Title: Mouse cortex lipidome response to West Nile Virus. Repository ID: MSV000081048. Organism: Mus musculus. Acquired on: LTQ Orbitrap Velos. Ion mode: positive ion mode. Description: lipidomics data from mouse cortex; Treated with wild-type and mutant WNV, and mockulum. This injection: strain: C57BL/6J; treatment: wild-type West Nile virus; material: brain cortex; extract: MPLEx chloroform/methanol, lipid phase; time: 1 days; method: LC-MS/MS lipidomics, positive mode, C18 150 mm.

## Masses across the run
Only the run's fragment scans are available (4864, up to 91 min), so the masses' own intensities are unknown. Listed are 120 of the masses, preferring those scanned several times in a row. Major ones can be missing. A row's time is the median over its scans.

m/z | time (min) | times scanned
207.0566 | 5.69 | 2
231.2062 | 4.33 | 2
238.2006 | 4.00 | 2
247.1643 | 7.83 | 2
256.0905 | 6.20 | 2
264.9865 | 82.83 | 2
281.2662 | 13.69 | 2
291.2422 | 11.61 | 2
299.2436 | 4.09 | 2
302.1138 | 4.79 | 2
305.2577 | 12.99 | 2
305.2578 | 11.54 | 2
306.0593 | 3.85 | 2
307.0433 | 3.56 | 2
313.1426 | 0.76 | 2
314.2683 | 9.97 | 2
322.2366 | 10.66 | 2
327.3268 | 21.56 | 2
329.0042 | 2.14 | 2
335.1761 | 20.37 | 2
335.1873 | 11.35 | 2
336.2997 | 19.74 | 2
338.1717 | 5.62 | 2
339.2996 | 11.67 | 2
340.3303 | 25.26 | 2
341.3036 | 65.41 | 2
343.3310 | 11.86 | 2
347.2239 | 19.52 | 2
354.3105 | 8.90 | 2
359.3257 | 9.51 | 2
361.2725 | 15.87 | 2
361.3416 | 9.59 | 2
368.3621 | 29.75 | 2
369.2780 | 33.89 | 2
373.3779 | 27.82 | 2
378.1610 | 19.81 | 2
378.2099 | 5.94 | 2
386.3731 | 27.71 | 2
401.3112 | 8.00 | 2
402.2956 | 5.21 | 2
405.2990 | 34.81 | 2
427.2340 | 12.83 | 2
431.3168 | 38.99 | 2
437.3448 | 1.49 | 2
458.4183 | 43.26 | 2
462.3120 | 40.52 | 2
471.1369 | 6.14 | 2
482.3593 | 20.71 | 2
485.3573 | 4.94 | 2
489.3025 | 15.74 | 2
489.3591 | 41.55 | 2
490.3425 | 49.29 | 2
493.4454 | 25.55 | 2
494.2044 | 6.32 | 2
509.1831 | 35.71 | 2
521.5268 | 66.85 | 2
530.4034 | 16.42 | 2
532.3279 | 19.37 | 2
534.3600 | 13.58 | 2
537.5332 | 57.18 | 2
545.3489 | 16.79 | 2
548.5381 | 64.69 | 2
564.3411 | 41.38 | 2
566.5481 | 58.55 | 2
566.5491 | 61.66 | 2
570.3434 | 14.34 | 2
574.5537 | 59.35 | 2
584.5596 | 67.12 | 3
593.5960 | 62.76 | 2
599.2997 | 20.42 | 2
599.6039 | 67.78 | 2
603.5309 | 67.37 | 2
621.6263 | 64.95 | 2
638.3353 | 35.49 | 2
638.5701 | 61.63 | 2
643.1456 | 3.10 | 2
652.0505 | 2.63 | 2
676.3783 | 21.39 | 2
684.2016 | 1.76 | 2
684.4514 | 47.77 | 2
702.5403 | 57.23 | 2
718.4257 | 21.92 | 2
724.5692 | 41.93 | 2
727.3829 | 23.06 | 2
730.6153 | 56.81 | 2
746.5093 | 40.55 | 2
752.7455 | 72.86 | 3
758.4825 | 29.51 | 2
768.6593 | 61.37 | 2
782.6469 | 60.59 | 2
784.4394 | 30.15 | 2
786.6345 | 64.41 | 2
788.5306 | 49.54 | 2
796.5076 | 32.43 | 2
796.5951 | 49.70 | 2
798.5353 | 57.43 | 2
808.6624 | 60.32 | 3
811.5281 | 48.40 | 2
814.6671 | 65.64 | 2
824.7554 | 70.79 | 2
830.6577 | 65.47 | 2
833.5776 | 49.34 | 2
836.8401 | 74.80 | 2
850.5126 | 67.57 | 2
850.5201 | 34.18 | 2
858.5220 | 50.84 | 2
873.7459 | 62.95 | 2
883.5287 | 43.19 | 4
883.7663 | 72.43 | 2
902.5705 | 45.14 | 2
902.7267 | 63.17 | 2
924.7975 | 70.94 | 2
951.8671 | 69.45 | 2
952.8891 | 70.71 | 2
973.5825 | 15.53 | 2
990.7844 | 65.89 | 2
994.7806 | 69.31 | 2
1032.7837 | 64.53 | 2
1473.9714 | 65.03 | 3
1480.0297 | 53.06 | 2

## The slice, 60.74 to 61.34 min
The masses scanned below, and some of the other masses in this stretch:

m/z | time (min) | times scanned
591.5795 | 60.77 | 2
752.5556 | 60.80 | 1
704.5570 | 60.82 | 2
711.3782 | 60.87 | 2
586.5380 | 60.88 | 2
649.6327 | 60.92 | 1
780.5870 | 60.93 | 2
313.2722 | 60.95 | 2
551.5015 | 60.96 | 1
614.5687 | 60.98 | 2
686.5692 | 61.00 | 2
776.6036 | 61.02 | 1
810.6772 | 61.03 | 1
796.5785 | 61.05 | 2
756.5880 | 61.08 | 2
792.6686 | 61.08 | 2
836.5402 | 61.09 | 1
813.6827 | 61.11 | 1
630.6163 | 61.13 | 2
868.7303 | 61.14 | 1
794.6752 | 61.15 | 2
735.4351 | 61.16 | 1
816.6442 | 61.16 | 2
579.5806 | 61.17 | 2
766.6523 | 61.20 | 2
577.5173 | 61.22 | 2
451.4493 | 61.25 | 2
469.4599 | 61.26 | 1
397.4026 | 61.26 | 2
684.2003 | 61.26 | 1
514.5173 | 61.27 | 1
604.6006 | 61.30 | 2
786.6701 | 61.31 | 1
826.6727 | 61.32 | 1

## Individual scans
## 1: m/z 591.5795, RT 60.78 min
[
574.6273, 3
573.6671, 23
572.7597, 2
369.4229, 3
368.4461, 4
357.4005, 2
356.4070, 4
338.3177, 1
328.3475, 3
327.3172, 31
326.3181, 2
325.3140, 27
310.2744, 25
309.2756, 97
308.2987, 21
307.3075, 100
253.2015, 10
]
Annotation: Composition C38H75N2O2+; not identified further. This scan alone may not settle the call. Much of the strong signal is not assigned to this ion.

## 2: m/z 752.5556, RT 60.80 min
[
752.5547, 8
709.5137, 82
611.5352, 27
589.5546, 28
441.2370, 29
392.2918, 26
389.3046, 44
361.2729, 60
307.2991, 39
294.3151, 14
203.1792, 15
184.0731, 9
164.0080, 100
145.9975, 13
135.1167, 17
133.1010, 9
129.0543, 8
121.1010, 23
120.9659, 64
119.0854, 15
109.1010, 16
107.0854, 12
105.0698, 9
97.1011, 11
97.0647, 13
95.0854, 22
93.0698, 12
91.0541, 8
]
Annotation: Tentative composition C41H80NNaO7P+. Another ion of the same compound would help confirm this.
Fragment ions:
  m/z 752.5547 C41H80NNaO7P+ (precursor)
  m/z 709.5137 C39H75NaO7P+
  m/z 611.5352 C39H72NaO3+
  m/z 441.2370 C21H39NaO6P+
  m/z 389.3046 C25H41O3+
  m/z 361.2729 C23H37O3+
  m/z 307.2991 C21H39O+
  m/z 294.3151 C20H40N+
  m/z 203.1792 C15H23+
  m/z 164.0080 C2H8NNaO4P+
  m/z 145.9975 C2H6NNaO3P+
  m/z 135.1167 C10H15+
  m/z 133.1010 C10H13+
  m/z 129.0543 C6H9O3+
  m/z 121.1010 C9H13+
  m/z 119.0854 C9H11+
  m/z 109.1010 C8H13+
  m/z 107.0854 C8H11+
  m/z 105.0698 C8H9+
  m/z 97.1011 C7H13+
  m/z 97.0647 C6H9O+
  m/z 95.0854 C7H11+
  m/z 93.0698 C7H9+
  m/z 91.0541 C7H7+

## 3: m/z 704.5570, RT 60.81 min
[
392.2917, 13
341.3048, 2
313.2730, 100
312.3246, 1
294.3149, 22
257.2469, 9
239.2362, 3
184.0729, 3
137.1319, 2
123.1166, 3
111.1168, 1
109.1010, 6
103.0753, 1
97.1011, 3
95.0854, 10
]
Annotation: Lipid PE O-34:1 (C39H78NO7P, [M+H]+); chains and positions are not fixed.
Fragment ions:
  m/z 392.2917 C20H43NO4P+
  m/z 313.2730 C19H37O3+
  m/z 294.3149 C20H40N+
  m/z 257.2469 C16H33O2+
  m/z 109.1010 C8H13+
  m/z 95.0854 C7H11+

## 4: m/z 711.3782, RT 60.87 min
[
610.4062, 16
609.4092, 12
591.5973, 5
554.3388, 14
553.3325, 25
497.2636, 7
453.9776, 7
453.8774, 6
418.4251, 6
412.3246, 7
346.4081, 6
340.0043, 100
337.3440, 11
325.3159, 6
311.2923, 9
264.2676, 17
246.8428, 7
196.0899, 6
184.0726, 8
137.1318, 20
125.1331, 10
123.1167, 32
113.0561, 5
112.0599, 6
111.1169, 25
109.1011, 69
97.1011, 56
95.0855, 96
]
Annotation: Small ions: 137.1318 C10H17+, 123.1167 C9H15+, 111.1169 C8H15+, 109.1011 C8H13+, 97.1011 C7H13+, 95.0855 C7H11+. No confident formula. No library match.

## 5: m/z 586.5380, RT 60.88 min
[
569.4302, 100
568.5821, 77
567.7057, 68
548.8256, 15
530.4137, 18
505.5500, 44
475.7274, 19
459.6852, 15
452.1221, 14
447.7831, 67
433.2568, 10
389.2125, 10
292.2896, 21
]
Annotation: Reads as inorganic or metal-containing ion.

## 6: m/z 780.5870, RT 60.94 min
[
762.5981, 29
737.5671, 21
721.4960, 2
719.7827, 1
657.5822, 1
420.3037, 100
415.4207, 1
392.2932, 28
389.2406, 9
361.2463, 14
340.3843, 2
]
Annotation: Tentative composition C45H83NO7P+. This scan alone may not settle the call.

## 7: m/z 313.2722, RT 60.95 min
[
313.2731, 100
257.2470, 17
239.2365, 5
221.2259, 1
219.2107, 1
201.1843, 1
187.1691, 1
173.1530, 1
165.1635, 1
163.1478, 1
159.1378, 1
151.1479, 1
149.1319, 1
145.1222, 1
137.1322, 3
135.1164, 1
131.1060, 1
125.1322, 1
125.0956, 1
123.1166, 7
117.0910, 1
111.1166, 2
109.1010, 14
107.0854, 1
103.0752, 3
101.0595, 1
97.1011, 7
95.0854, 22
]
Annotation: Composition C19H37O3+; not identified further. Likely class: Glycerolipids.
Fragment ions:
  m/z 313.2731 C19H37O3+ (precursor)
  m/z 257.2470 C16H33O2+
  m/z 239.2365 C16H31O+
  m/z 221.2259 C16H29+
  m/z 187.1691 C11H23O2+
  m/z 173.1530 C10H21O2+
  m/z 151.1479 C11H19+
  m/z 137.1322 C10H17+
  m/z 125.1322 C9H17+
  m/z 123.1166 C9H15+
  m/z 117.0910 C6H13O2+
  m/z 111.1166 C8H15+
  m/z 109.1010 C8H13+
  m/z 103.0752 C5H11O2+
  m/z 97.1011 C7H13+
  m/z 95.0854 C7H11+

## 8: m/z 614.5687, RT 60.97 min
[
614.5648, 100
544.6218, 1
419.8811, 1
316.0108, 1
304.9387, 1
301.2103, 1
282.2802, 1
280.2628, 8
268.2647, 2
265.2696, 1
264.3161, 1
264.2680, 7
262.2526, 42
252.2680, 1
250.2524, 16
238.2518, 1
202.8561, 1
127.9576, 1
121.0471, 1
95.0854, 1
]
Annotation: Candidate ion formulas, none certain: C37H76NO5+, score 0.81. Under C37H76NO5+: assigned ions: 280.2628 C18H34NO+, 264.2680 C18H34N+, 262.2526 C18H32N+, 250.2524 C17H32N+. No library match.

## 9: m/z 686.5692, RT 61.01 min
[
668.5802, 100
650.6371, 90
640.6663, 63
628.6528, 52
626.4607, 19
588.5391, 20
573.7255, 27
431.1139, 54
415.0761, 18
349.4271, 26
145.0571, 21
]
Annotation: Composition C43H76NO5+; not identified further. This scan alone may not settle the call.

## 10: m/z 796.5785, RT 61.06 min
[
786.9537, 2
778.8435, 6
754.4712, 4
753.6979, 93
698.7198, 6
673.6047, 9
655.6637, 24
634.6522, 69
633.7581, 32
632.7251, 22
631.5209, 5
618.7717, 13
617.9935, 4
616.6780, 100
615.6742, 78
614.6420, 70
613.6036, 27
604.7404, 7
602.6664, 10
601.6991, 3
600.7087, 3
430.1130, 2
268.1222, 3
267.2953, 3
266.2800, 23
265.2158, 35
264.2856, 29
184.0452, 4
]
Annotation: Tentative composition C43H84NNaO8P+. This scan alone may not settle the call. Much of the strong signal is not assigned to this ion.

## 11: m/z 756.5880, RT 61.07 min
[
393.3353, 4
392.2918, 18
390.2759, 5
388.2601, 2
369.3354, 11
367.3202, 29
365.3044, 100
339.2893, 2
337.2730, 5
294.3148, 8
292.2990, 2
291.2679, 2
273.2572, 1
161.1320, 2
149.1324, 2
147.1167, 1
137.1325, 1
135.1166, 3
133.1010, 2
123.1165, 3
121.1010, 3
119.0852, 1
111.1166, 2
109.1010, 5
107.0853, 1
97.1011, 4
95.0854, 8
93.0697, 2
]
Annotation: C43H83NO7P+; most likely C43H82NO7P as [M+H]+. No structure assigned. Likely class: Glycerophospholipids.
Fragment ions:
  m/z 392.2918 C20H43NO4P+
  m/z 390.2759 C20H41NO4P+
  m/z 369.3354 C23H45O3+
  m/z 367.3202 C23H43O3+
  m/z 365.3044 C23H41O3+
  m/z 337.2730 C21H37O3+
  m/z 294.3148 C20H40N+
  m/z 109.1010 C8H13+
  m/z 97.1011 C7H13+
  m/z 95.0854 C7H11+

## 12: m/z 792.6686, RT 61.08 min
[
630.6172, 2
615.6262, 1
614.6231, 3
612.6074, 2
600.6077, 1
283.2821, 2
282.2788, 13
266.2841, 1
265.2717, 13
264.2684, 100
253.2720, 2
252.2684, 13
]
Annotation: C48H90NO7+; most likely C48H91NO8 as [M+H-H2O]+. No structure assigned. Likely class: Sphingolipids.
Fragment ions:
  m/z 282.2788 C18H36NO+
  m/z 264.2684 C18H34N+
  m/z 252.2684 C17H34N+

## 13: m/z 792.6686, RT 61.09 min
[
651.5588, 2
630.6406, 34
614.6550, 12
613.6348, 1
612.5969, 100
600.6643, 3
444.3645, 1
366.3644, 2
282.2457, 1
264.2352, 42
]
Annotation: Composition C48H90NO7+; not identified further. This scan alone may not settle the call.

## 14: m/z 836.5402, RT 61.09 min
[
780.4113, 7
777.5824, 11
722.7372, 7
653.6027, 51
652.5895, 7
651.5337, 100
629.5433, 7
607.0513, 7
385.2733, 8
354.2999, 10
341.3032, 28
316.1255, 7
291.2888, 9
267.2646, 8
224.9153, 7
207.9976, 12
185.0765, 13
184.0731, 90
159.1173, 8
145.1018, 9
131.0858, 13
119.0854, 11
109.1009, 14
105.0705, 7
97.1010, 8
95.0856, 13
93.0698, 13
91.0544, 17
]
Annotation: [M+H]+ of PS 40:6, C46H78NO10P (rule-based lipid annotation).
Fragment ions:
  m/z 385.2733 C25H37O3+
  m/z 354.2999 C21H40NO3+
  m/z 341.3032 C21H41O3+
  m/z 159.1173 C12H15+
  m/z 145.1018 C11H13+
  m/z 131.0858 C10H11+
  m/z 119.0854 C9H11+
  m/z 109.1009 C8H13+
  m/z 105.0705 C8H9+
  m/z 97.1010 C7H13+
  m/z 95.0856 C7H11+
  m/z 93.0698 C7H9+
  m/z 91.0544 C7H7+

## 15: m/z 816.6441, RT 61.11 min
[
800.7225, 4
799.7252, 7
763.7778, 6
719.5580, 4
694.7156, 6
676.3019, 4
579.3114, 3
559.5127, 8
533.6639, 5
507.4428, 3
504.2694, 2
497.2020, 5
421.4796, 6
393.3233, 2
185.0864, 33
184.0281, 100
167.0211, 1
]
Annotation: Tentative composition C46H91NO8P+. Likely class: Glycerophospholipids.
Fragment ions:
  m/z 719.5580 C40H80O8P+
  m/z 184.0281 C8H9O3P+•

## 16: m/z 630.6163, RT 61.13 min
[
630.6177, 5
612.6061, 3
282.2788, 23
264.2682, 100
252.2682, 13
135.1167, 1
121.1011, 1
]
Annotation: Level 3: Cer 18:1;O2/24:1 | C42H81NO3 | [M+H-H2O]+.
Fragment ions:
  m/z 630.6177 C42H80NO2+ (precursor)
  m/z 282.2788 C18H36NO+
  m/z 264.2682 C18H34N+
  m/z 252.2682 C17H34N+

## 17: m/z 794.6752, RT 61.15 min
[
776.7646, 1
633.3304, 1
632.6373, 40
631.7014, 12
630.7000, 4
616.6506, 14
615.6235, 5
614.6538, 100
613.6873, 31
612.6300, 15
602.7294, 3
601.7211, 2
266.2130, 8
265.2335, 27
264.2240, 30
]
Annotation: Tentative composition C48H90NO7+. The selected precursor is its M+2 isotope peak.

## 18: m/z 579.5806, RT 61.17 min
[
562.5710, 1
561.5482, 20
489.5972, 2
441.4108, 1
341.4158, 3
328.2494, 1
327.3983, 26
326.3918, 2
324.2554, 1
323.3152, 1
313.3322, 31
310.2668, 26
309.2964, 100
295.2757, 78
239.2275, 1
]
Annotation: Composition C37H75N2O2+; not identified further. This scan alone may not settle the call.

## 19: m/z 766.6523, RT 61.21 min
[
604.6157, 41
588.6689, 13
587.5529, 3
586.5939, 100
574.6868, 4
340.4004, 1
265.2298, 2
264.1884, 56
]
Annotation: Tentatively the lipid HexCer 40:1;O2 (C46H89NO8, [M+H-H2O]+).
Fragment ions:
  m/z 586.5939 C40H76NO+

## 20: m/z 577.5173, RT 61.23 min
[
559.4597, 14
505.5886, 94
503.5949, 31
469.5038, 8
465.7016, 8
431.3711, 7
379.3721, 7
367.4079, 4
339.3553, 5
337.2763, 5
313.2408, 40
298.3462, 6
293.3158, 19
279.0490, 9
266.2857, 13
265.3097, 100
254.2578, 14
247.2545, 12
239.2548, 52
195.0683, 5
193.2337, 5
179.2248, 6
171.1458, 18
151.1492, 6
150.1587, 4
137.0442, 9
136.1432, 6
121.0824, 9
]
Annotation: Composition C37H69O4+; not identified further. This scan alone may not settle the call.

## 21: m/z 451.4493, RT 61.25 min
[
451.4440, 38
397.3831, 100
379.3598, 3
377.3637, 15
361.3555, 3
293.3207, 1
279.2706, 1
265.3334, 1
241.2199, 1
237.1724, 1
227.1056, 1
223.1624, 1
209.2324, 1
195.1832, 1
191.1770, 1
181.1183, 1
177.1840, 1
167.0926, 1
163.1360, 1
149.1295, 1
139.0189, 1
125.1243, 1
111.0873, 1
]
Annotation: Tentative composition C30H59O2+. Another ion of the same compound would help confirm this. Much of the strong signal is not assigned to this ion.

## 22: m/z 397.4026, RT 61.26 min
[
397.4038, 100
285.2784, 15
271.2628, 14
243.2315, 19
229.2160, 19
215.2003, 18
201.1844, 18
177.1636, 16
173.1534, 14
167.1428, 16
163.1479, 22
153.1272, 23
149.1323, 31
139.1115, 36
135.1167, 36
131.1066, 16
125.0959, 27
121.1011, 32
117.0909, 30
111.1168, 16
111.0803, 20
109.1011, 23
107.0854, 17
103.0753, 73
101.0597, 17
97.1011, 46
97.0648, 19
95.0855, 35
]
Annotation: Tentative composition C26H53O2+. Likely class: Fatty Acyls.
Fragment ions:
  m/z 397.4038 C26H53O2+ (precursor)
  m/z 285.2784 C18H37O2+
  m/z 271.2628 C17H35O2+
  m/z 243.2315 C15H31O2+
  m/z 229.2160 C14H29O2+
  m/z 215.2003 C13H27O2+
  m/z 201.1844 C12H25O2+
  m/z 177.1636 C13H21+
  m/z 173.1534 C10H21O2+
  m/z 167.1428 C11H19O+
  m/z 163.1479 C12H19+
  m/z 153.1272 C10H17O+
  m/z 149.1323 C11H17+
  m/z 139.1115 C9H15O+
  m/z 135.1167 C10H15+
  m/z 131.1066 C7H15O2+
  m/z 125.0959 C8H13O+
  m/z 121.1011 C9H13+
  m/z 117.0909 C6H13O2+
  m/z 111.1168 C8H15+
  m/z 111.0803 C7H11O+
  m/z 109.1011 C8H13+
  m/z 107.0854 C8H11+
  m/z 103.0753 C5H11O2+
  m/z 101.0597 C5H9O2+
  m/z 97.1011 C7H13+
  m/z 97.0648 C6H9O+
  m/z 95.0855 C7H11+

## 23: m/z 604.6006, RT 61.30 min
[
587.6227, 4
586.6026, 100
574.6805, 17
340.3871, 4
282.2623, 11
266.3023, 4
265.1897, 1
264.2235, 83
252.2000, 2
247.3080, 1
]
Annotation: Composition C40H78NO2+; not identified further. This scan alone may not settle the call. Much of the strong signal is not assigned to this ion.

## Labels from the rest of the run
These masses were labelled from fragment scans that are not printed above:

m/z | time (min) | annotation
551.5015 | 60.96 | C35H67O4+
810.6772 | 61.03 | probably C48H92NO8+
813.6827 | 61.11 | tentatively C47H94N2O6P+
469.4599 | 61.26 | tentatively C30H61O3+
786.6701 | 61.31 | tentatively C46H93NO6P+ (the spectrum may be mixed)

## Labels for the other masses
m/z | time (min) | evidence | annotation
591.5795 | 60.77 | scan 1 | probably C38H75N2O2+ (the spectrum may be mixed)
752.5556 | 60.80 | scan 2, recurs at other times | tentatively C41H80NNaO7P+ (perhaps background, or a peak's tail)
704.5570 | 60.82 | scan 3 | PE O-34:1, C39H78NO7P [M+H]+
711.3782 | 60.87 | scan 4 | unlabelled
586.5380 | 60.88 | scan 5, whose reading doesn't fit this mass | unlabelled
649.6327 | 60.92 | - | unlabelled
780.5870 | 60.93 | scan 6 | tentatively C45H83NO7P+
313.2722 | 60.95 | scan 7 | C19H37O3+
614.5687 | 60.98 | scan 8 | unlabelled
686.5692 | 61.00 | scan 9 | probably C43H76NO5+
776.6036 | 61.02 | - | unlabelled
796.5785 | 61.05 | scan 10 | tentatively C43H84NNaO8P+ (the spectrum may be mixed)
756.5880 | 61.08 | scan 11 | probably C43H82NO7P [M+H]+
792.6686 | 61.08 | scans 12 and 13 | probably C48H91NO8 [M+H-H2O]+
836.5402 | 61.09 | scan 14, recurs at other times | PS 40:6, C46H78NO10P [M+H]+ (perhaps background, or a peak's tail)
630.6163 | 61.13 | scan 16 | Cer 18:1;O2/24:1, C42H81NO3 [M+H-H2O]+
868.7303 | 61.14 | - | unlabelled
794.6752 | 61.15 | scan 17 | perhaps an isotope peak of C48H90NO7+
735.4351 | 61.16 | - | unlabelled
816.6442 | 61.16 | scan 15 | tentatively C46H91NO8P+
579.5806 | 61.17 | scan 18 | probably C37H75N2O2+
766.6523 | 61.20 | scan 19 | tentatively HexCer 40:1;O2, C46H89NO8 [M+H-H2O]+
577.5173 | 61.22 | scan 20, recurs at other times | probably C37H69O4+ (perhaps background, or a peak's tail)
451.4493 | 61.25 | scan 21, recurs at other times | tentatively C30H59O2+ (the spectrum may be mixed) (perhaps background, or a peak's tail)
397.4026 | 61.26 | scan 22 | tentatively C26H53O2+
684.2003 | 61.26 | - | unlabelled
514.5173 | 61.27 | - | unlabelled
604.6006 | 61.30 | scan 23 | probably C40H78NO2+ (the spectrum may be mixed)
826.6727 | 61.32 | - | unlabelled